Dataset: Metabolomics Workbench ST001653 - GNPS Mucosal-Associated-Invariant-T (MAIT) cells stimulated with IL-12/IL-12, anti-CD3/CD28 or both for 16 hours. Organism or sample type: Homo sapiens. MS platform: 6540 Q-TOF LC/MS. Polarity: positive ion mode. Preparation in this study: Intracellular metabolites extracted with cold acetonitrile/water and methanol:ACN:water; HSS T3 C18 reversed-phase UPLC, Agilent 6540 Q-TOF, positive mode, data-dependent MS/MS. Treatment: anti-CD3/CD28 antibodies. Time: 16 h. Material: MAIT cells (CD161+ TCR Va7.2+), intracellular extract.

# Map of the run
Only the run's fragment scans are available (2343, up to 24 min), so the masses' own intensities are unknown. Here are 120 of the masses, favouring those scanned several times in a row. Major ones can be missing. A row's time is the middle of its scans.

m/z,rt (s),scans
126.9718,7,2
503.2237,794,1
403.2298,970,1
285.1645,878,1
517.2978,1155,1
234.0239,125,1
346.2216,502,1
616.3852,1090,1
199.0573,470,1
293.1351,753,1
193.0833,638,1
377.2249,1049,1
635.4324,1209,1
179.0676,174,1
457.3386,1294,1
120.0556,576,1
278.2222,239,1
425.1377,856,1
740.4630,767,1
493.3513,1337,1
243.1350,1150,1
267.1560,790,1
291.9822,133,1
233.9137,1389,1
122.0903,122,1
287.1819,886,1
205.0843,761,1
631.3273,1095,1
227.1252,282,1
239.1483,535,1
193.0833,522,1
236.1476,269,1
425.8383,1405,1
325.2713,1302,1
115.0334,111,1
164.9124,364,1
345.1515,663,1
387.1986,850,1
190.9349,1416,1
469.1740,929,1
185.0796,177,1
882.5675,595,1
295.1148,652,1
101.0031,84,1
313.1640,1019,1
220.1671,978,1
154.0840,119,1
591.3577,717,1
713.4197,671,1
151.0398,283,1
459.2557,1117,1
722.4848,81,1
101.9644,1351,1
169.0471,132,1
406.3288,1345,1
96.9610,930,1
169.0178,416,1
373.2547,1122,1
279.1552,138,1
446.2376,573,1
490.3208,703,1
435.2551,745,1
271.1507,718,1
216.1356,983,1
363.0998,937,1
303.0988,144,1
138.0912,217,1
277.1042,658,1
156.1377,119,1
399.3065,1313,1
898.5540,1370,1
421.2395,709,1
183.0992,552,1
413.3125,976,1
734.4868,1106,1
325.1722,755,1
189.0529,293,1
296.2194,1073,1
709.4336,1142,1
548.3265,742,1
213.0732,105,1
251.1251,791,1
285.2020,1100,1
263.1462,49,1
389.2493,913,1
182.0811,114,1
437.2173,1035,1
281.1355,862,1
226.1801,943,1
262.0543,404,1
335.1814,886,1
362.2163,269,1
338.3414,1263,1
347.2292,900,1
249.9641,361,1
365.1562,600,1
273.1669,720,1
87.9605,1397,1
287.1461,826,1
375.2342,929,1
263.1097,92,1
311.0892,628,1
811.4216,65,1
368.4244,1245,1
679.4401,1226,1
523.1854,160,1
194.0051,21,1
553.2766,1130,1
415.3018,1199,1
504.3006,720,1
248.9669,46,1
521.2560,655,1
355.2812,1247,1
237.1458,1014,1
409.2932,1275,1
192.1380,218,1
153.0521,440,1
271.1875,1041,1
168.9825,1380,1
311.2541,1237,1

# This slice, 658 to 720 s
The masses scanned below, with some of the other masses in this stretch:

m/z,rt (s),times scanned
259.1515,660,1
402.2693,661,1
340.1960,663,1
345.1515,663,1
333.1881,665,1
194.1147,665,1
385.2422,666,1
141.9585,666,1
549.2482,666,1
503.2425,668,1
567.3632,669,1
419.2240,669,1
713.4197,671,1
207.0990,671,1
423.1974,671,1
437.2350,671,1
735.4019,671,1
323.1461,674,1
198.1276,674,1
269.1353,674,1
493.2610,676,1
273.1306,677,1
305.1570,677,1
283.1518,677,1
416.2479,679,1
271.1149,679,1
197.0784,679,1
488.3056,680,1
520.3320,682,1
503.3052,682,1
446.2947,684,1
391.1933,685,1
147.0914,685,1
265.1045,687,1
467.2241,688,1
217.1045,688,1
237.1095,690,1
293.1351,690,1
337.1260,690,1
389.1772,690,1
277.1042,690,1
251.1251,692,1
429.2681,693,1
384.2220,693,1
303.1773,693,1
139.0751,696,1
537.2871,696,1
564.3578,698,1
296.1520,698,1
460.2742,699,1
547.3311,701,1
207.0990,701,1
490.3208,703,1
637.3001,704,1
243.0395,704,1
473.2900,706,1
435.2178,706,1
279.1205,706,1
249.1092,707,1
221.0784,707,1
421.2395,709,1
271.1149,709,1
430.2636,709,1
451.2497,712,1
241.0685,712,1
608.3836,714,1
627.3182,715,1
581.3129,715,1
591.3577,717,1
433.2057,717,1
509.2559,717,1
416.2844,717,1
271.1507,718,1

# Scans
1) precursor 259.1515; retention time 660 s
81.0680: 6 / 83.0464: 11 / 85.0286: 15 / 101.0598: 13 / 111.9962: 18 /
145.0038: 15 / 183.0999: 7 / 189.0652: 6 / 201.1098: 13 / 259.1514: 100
No confident formula. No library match.

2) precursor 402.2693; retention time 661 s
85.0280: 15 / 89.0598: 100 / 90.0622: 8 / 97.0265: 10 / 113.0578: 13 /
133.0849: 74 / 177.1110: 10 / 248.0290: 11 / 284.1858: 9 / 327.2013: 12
Ion C17H40NO9+, likely [M+NH4]+ of C17H36O9; structure open. This scan alone may not settle the call. Estimated probability 0.92.
Peaks: 85.0280 C4H5O2+; 89.0598 C4H9O2+; 133.0849 C6H13O3+; 177.1110 C8H17O4+; 284.1858 C15H26NO4+; 327.2013 C14H31O8+ (loss of C3H9NO)
Candidates for C17H36O9 [M+NH4]+, with the chance of each: COCCOCCOCCOCCOCCOCCOCCOCCO 21%; OCCOCCOCCOCCCOCCOCCOCCOCCO (in silico) 5%; OCCOCCOCCCOCCOCCOCCOCCOCCO (in silico) 3%; not listed 71%

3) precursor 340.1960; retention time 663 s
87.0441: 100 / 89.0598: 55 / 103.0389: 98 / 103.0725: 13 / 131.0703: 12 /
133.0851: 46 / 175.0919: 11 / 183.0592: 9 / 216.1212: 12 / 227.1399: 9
Ion C14H30NO8+, likely [M+NH4]+ of C14H26O8; structure open. Estimated probability 0.85.
Peaks: 87.0441 C4H7O2+; 89.0598 C4H9O2+; 103.0389 C4H7O3+; 131.0703 C6H11O3+; 133.0851 C6H13O3+
Candidates for C14H26O8 [M+NH4]+, with the chance of each: 1,4,7,10,13,16,19-heptaoxacyclohenicosan-2-one, O=C1COCCOCCOCCOCCOCCOCCO1 35%; not listed 65%

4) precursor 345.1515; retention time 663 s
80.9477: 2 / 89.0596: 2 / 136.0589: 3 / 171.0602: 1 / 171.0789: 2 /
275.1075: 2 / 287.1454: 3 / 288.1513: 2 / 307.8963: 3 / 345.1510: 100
Elutes with scan 3, and together they fit one molecule, C14H26O8, as [M+NH4]+ there and [M+Na]+ here. That would make the ion C14H26NaO8+.

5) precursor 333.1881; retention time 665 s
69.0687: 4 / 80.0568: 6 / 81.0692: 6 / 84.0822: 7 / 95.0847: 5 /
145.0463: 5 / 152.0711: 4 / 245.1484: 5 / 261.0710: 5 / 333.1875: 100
Small ions: 95.0847 C7H11+, 81.0692 C6H9+. No confident formula. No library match.

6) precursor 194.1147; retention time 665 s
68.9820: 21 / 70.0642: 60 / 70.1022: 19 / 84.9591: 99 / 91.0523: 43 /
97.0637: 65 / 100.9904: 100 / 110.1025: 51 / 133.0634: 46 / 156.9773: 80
Small ions: 70.0642 C4H8N+. Possible markers: 70.0642 (proline immonium). No confident formula. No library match.

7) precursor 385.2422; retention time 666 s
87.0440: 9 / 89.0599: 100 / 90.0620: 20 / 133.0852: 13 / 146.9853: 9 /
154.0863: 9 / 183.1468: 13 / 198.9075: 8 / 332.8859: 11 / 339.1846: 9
Small ions: 154.0863 C8H12NO2+, 89.0599 C4H9O2+, 87.0440 C4H7O2+. Possible markers: 89.0599 (polyethylene glycol unit). No confident formula. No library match.

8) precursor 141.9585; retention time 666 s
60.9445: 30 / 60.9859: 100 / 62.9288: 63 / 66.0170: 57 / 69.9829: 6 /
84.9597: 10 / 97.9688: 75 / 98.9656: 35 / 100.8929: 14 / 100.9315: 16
Reads as inorganic or metal-containing ion. Estimated probability 0.65.

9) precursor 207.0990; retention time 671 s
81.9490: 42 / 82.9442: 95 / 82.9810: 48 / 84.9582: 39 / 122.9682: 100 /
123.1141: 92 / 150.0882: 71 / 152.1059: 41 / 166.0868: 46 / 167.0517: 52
Small ions: 166.0868 C9H12NO2+. No confident formula. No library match.

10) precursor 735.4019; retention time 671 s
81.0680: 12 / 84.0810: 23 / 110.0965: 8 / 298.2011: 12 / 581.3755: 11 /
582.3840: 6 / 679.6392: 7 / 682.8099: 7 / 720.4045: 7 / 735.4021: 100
Small ions: 110.0965 C7H12N+, 84.0810 C5H10N+. Possible markers: 84.0810 (lysine or pipecolate immonium). No confident formula. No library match.

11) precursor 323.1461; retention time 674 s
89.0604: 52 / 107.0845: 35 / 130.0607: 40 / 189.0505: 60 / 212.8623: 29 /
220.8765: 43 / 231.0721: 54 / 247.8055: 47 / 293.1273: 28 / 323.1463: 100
Tentative composition C15H24NaO6+. The call may need more than this one scan. Much of the strong signal is not assigned to this ion.

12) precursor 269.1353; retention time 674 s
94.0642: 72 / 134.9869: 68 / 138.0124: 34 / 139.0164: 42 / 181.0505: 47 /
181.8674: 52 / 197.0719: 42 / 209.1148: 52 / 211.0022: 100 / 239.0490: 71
Losses from the precursor: C2H4O2 to 209.1148. Small ions: 94.0642 C6H8N+. No confident formula. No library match.

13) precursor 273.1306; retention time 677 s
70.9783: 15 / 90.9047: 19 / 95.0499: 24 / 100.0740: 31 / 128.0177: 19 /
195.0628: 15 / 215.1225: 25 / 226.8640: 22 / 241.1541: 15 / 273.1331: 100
No confident formula. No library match.

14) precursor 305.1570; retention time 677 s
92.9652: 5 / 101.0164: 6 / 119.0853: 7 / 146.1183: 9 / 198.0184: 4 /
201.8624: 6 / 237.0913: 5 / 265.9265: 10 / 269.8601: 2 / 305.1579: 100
Small ions: 119.0853 C9H11+. No confident formula. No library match.

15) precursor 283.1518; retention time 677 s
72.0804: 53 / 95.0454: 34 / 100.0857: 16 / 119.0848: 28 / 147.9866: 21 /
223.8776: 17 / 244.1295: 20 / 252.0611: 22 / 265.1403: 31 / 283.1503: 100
Losses from the precursor: H2O to 265.1403. Small ions: 119.0848 C9H11+, 72.0804 C4H10N+. No confident formula. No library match.

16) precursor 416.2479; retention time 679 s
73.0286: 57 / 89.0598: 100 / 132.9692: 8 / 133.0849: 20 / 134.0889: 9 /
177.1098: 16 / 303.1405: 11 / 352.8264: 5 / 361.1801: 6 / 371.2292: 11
[M+NH4]+ of C17H34O10; best candidate, uncertain: O=C(O)CCOCCOCCOCCOCCOCCOCCOCCO. This scan alone may not settle the call. Estimated probability 0.62.
Peaks: 73.0286 C3H5O2+; 89.0598 C4H9O2+; 133.0849 C6H13O3+
Candidates for C17H34O10 [M+NH4]+, with the chance of each: O=C(O)CCOCCOCCOCCOCCOCCOCCOCCO 62%; not listed 38%

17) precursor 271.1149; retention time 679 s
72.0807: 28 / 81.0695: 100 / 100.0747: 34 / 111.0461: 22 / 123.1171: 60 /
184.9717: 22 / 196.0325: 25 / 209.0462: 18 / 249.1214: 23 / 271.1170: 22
Small ions: 81.0695 C6H9+, 72.0807 C4H10N+. No confident formula. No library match.

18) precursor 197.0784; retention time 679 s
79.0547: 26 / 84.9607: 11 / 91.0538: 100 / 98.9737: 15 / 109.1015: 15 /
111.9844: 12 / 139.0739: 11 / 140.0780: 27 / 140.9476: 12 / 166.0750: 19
Tentative composition C8H14NaO4+. This scan alone may not settle the call. Estimated probability 0.88.
Peaks: 79.0547 C6H7+; 91.0538 C7H7+

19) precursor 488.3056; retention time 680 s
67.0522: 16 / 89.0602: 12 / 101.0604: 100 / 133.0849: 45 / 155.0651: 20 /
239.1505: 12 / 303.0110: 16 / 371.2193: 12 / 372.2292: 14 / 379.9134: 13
Tentative composition C21H46NO11+. Estimated probability 0.58.
Peaks: 89.0602 C4H9O2+; 101.0604 C5H9O2+; 133.0849 C6H13O3+; 239.1505 C13H21NO3+•
Candidates for C21H42O11 [M+NH4]+, with the chance of each: COCC(OC)C(OC)C(OC1OC(COC)C(OC)C(OC)C1OC)C(COC)OC 29%; COCC(OC)C(OC)C(OC)C(COC1OC(COC)C(OC)C(OC)C1OC)OC 11%; COCC(OC)C(OC)C(OC1OC(CCO)C(OC)C(OC)C1OC)C(CCO)OC 6%; CCOC(=O)CCOCCOCCOCCOCCOCCOCCOCCOCCO 6%; not listed 48%

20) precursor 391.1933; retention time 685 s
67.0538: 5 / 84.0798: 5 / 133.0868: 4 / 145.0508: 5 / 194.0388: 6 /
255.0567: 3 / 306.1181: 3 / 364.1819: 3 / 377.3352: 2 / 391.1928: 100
Losses from the precursor: HCN to 364.1819. Small ions: 84.0798 C5H10N+, 67.0538 C5H7+. Possible markers: 84.0798 (lysine or pipecolate immonium). No confident formula. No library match.

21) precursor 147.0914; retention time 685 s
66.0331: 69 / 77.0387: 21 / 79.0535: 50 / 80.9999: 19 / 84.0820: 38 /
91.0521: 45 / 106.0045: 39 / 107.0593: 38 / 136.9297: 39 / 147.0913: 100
Ion C9H11N2+, likely [M+H]+ of C9H10N2; structure open.

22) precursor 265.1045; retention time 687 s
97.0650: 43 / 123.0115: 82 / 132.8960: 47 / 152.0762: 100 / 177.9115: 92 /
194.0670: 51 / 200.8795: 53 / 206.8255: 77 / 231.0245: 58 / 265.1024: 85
Small ions: 97.0650 C6H9O+. No confident formula. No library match.

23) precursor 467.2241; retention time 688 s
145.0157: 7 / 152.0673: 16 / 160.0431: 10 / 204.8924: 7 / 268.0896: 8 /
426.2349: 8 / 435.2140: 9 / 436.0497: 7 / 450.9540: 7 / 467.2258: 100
Composition C19H40KO10+; not identified further. This ion alone may not settle the call.

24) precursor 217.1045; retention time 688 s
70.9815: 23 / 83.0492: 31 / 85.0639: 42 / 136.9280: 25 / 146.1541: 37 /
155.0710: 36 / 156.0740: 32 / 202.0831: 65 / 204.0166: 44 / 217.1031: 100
No confident formula. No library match.

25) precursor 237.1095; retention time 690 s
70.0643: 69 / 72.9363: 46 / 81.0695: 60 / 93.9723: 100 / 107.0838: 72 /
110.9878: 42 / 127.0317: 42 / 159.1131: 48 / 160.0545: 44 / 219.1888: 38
Small ions: 81.0695 C6H9+, 70.0643 C4H8N+. Possible markers: 70.0643 (proline immonium). No confident formula. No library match.

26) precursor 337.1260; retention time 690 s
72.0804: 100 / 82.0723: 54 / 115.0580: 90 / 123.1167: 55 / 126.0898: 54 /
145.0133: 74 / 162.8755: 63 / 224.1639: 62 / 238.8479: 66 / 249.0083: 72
Small ions: 145.0133 C5H5O5+, 123.1167 C9H15+, 72.0804 C4H10N+. No confident formula. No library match.

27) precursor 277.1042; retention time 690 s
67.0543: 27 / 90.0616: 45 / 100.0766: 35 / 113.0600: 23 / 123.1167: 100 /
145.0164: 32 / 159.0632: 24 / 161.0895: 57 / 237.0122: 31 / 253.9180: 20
Small ions: 123.1167 C9H15+, 113.0600 C6H9O2+, 67.0543 C5H7+. No confident formula. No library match.

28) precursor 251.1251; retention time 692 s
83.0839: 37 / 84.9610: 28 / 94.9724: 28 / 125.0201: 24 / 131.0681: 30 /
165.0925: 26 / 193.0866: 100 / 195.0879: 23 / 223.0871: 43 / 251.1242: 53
Tentative composition C12H20NaO4+. Much of the strong signal is not assigned to this ion.

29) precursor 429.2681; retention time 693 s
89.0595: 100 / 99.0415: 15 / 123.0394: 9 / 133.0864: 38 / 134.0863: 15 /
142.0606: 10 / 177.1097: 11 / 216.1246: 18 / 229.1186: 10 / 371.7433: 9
Tentative composition C19H41O10+. Estimated probability 0.83.
Peaks: 89.0595 C4H9O2+; 133.0864 C6H13O3+

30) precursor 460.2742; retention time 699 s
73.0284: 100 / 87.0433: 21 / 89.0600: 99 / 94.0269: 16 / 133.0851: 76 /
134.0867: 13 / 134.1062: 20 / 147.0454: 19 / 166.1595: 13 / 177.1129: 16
Ion C19H42NO11+, likely [M+NH4]+ of C19H38O11; structure open. Estimated probability 0.92.
Peaks: 73.0284 C3H5O2+; 87.0433 C4H7O2+; 89.0600 C4H9O2+; 133.0851 C6H13O3+; 166.1595 C11H20N+
Candidates for C19H38O11 [M+NH4]+, with the chance of each: O=COCCOCCOCCOCCOCCOCCOCCOCCOCCO (in silico) 21%; not listed 79%

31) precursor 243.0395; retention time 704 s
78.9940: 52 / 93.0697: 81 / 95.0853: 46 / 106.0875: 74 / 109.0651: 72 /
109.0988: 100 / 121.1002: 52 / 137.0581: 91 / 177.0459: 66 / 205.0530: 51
No confident formula. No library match.

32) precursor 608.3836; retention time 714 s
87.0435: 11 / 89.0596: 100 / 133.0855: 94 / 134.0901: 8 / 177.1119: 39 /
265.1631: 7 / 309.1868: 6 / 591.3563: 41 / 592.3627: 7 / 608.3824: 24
Tentative: HO-PEG13-OH (C26H54O14, [M+NH4]+), C(O)COCCOCCOCCOCCOCCOCCOCCOCCOCCOCCOCCOCCO, or a close isomer.
Peaks: 87.0435 C4H7O2+; 89.0596 C4H9O2+; 133.0855 C6H13O3+; 177.1119 C8H17O4+; 265.1631 C12H25O6+; 608.3824 C26H58NO14+ precursor

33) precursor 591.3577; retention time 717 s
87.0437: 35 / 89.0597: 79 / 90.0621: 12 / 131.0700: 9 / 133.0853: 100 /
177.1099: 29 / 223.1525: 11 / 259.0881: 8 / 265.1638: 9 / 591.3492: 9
Comes out with scan 32, and together they fit one molecule, C26H54O14, as [M+NH4]+ there and [M+H]+ here. C26H54O14, seen as [M+H]+; assigned to HO-PEG13-OH, OCCOCCOCCOCCOCCOCCOCCOCCOCCOCCOCCOCCOCCO. Estimated probability 0.90. Likely class: Organooxygen compounds.
Peaks: 87.0437 C4H7O2+; 89.0597 C4H9O2+ from *CCOCCO; 131.0700 C6H11O3+; 133.0853 C6H13O3+ from *CCOCCOCCO; 223.1525 C10H23O5+ from *CCOCCOCCOCCOCCO; 265.1638 C12H25O6+ from *CCOCCOCCOCCOCCOCCO
Candidates for C26H54O14 [M+H]+, with the chance of each: HO-PEG13-OH, OCCOCCOCCOCCOCCOCCOCCOCCOCCOCCOCCOCCOCCO 90%; not listed 10%

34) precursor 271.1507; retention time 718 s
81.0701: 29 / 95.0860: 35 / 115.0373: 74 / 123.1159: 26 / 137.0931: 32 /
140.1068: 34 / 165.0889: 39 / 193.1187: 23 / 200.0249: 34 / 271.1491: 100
Small ions: 95.0860 C7H11+, 81.0701 C6H9+. No confident formula. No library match.

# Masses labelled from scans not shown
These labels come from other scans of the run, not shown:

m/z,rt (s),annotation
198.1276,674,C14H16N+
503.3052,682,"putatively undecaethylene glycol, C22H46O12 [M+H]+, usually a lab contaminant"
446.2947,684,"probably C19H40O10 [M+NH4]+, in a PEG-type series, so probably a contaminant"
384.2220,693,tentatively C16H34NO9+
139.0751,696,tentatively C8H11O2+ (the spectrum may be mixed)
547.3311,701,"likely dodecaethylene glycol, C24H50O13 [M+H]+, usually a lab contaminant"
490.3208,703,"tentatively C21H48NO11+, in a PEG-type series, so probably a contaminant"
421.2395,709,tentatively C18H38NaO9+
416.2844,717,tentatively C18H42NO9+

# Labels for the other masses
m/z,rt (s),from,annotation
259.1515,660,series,"probably a PEG-type polymer or detergent, one of a series 44.026 Da apart in neutral mass"
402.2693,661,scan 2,"probably C17H36O9 [M+NH4]+, in a PEG-type series, so probably a contaminant"
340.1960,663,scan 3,probably C14H26O8 [M+NH4]+
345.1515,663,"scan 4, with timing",probably [M+Na]+ of the molecule that gives 340.1960 (C14H26O8)
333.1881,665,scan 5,not assigned
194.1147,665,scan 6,not assigned
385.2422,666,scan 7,not assigned
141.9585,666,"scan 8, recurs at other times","probably an inorganic or metal-containing ion (perhaps background, or a peak's tail)"
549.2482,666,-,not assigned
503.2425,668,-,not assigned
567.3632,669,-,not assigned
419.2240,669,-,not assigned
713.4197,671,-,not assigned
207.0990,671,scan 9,not assigned
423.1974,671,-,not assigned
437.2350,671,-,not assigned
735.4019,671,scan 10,not assigned
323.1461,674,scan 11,tentatively C15H24NaO6+ (the spectrum may be mixed)
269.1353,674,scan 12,not assigned
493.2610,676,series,"probably a PEG-type polymer or detergent, one of a series 44.026 Da apart in neutral mass"
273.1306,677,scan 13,not assigned
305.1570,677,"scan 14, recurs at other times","not assigned (perhaps background, or a peak's tail)"
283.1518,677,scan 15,not assigned
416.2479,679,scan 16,"tentatively O=C(O)CCOCCOCCOCCOCCOCCOCCOCCO, C17H34O10 [M+NH4]+, usually a lab contaminant"
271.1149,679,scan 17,not assigned
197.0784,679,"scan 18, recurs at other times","tentatively C8H14NaO4+ (perhaps background, or a peak's tail)"
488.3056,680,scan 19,tentatively C21H46NO11+
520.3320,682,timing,"probably [M+NH4]+ of the molecule that gives 503.3052 (putatively undecaethylene glycol), usually a lab contaminant"
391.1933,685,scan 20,not assigned
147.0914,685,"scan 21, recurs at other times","probably C9H10N2 [M+H]+ (perhaps background, or a peak's tail)"
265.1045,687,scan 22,not assigned
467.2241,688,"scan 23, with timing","probably [M+K]+ of the molecule that gives 446.2947 (C19H40O10), in a PEG-type series, so probably a contaminant"
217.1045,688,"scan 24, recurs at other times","not assigned (perhaps background, or a peak's tail)"
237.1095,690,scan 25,not assigned
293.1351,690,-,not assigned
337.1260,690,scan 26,not assigned
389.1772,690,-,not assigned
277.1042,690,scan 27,not assigned
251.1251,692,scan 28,tentatively C12H20NaO4+ (the spectrum may be mixed)
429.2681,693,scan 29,tentatively C19H41O10+
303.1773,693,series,"probably a PEG-type polymer or detergent, one of a series 44.026 Da apart in neutral mass"
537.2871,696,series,"probably a PEG-type polymer or detergent, one of a series 44.026 Da apart in neutral mass"
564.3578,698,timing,"probably [M+NH4]+ of the molecule that gives 547.3311 (likely dodecaethylene glycol), usually a lab contaminant"
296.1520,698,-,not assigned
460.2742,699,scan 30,probably C19H38O11 [M+NH4]+
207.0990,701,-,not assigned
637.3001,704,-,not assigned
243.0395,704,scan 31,not assigned
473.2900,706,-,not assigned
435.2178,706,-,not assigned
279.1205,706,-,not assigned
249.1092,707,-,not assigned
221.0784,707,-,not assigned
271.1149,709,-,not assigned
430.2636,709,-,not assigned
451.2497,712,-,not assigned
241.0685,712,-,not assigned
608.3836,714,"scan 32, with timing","probably [M+NH4]+ of the molecule that gives 591.3577 (HO-PEG13-OH), usually a lab contaminant"
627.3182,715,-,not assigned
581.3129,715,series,"probably a PEG-type polymer or detergent, one of a series 44.026 Da apart in neutral mass"
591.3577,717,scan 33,"HO-PEG13-OH, C26H54O14 [M+H]+, usually a lab contaminant"
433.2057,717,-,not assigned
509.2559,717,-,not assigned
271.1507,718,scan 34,not assigned

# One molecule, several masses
- At 663 s, 2 masses probably come from one molecule, C14H26O8: 340.1960 [M+NH4]+ and 345.1515 [M+Na]+.
- At 682 s, 2 masses probably come from one molecule, putatively undecaethylene glycol (C22H46O12), usually a lab contaminant: 503.3052 [M+H]+ and 520.3320 [M+NH4]+.
- At 684 s, 2 masses probably come from one molecule, C19H40O10, in a PEG-type series, so probably a contaminant: 446.2947 [M+NH4]+ and 467.2241 [M+K]+.
- At 701 s, 2 masses probably come from one molecule, likely dodecaethylene glycol (C24H50O13), usually a lab contaminant: 547.3311 [M+H]+ and 564.3578 [M+NH4]+.
- At 717 s, 2 masses probably come from one molecule, HO-PEG13-OH (C26H54O14), usually a lab contaminant: 591.3577 [M+H]+ and 608.3836 [M+NH4]+.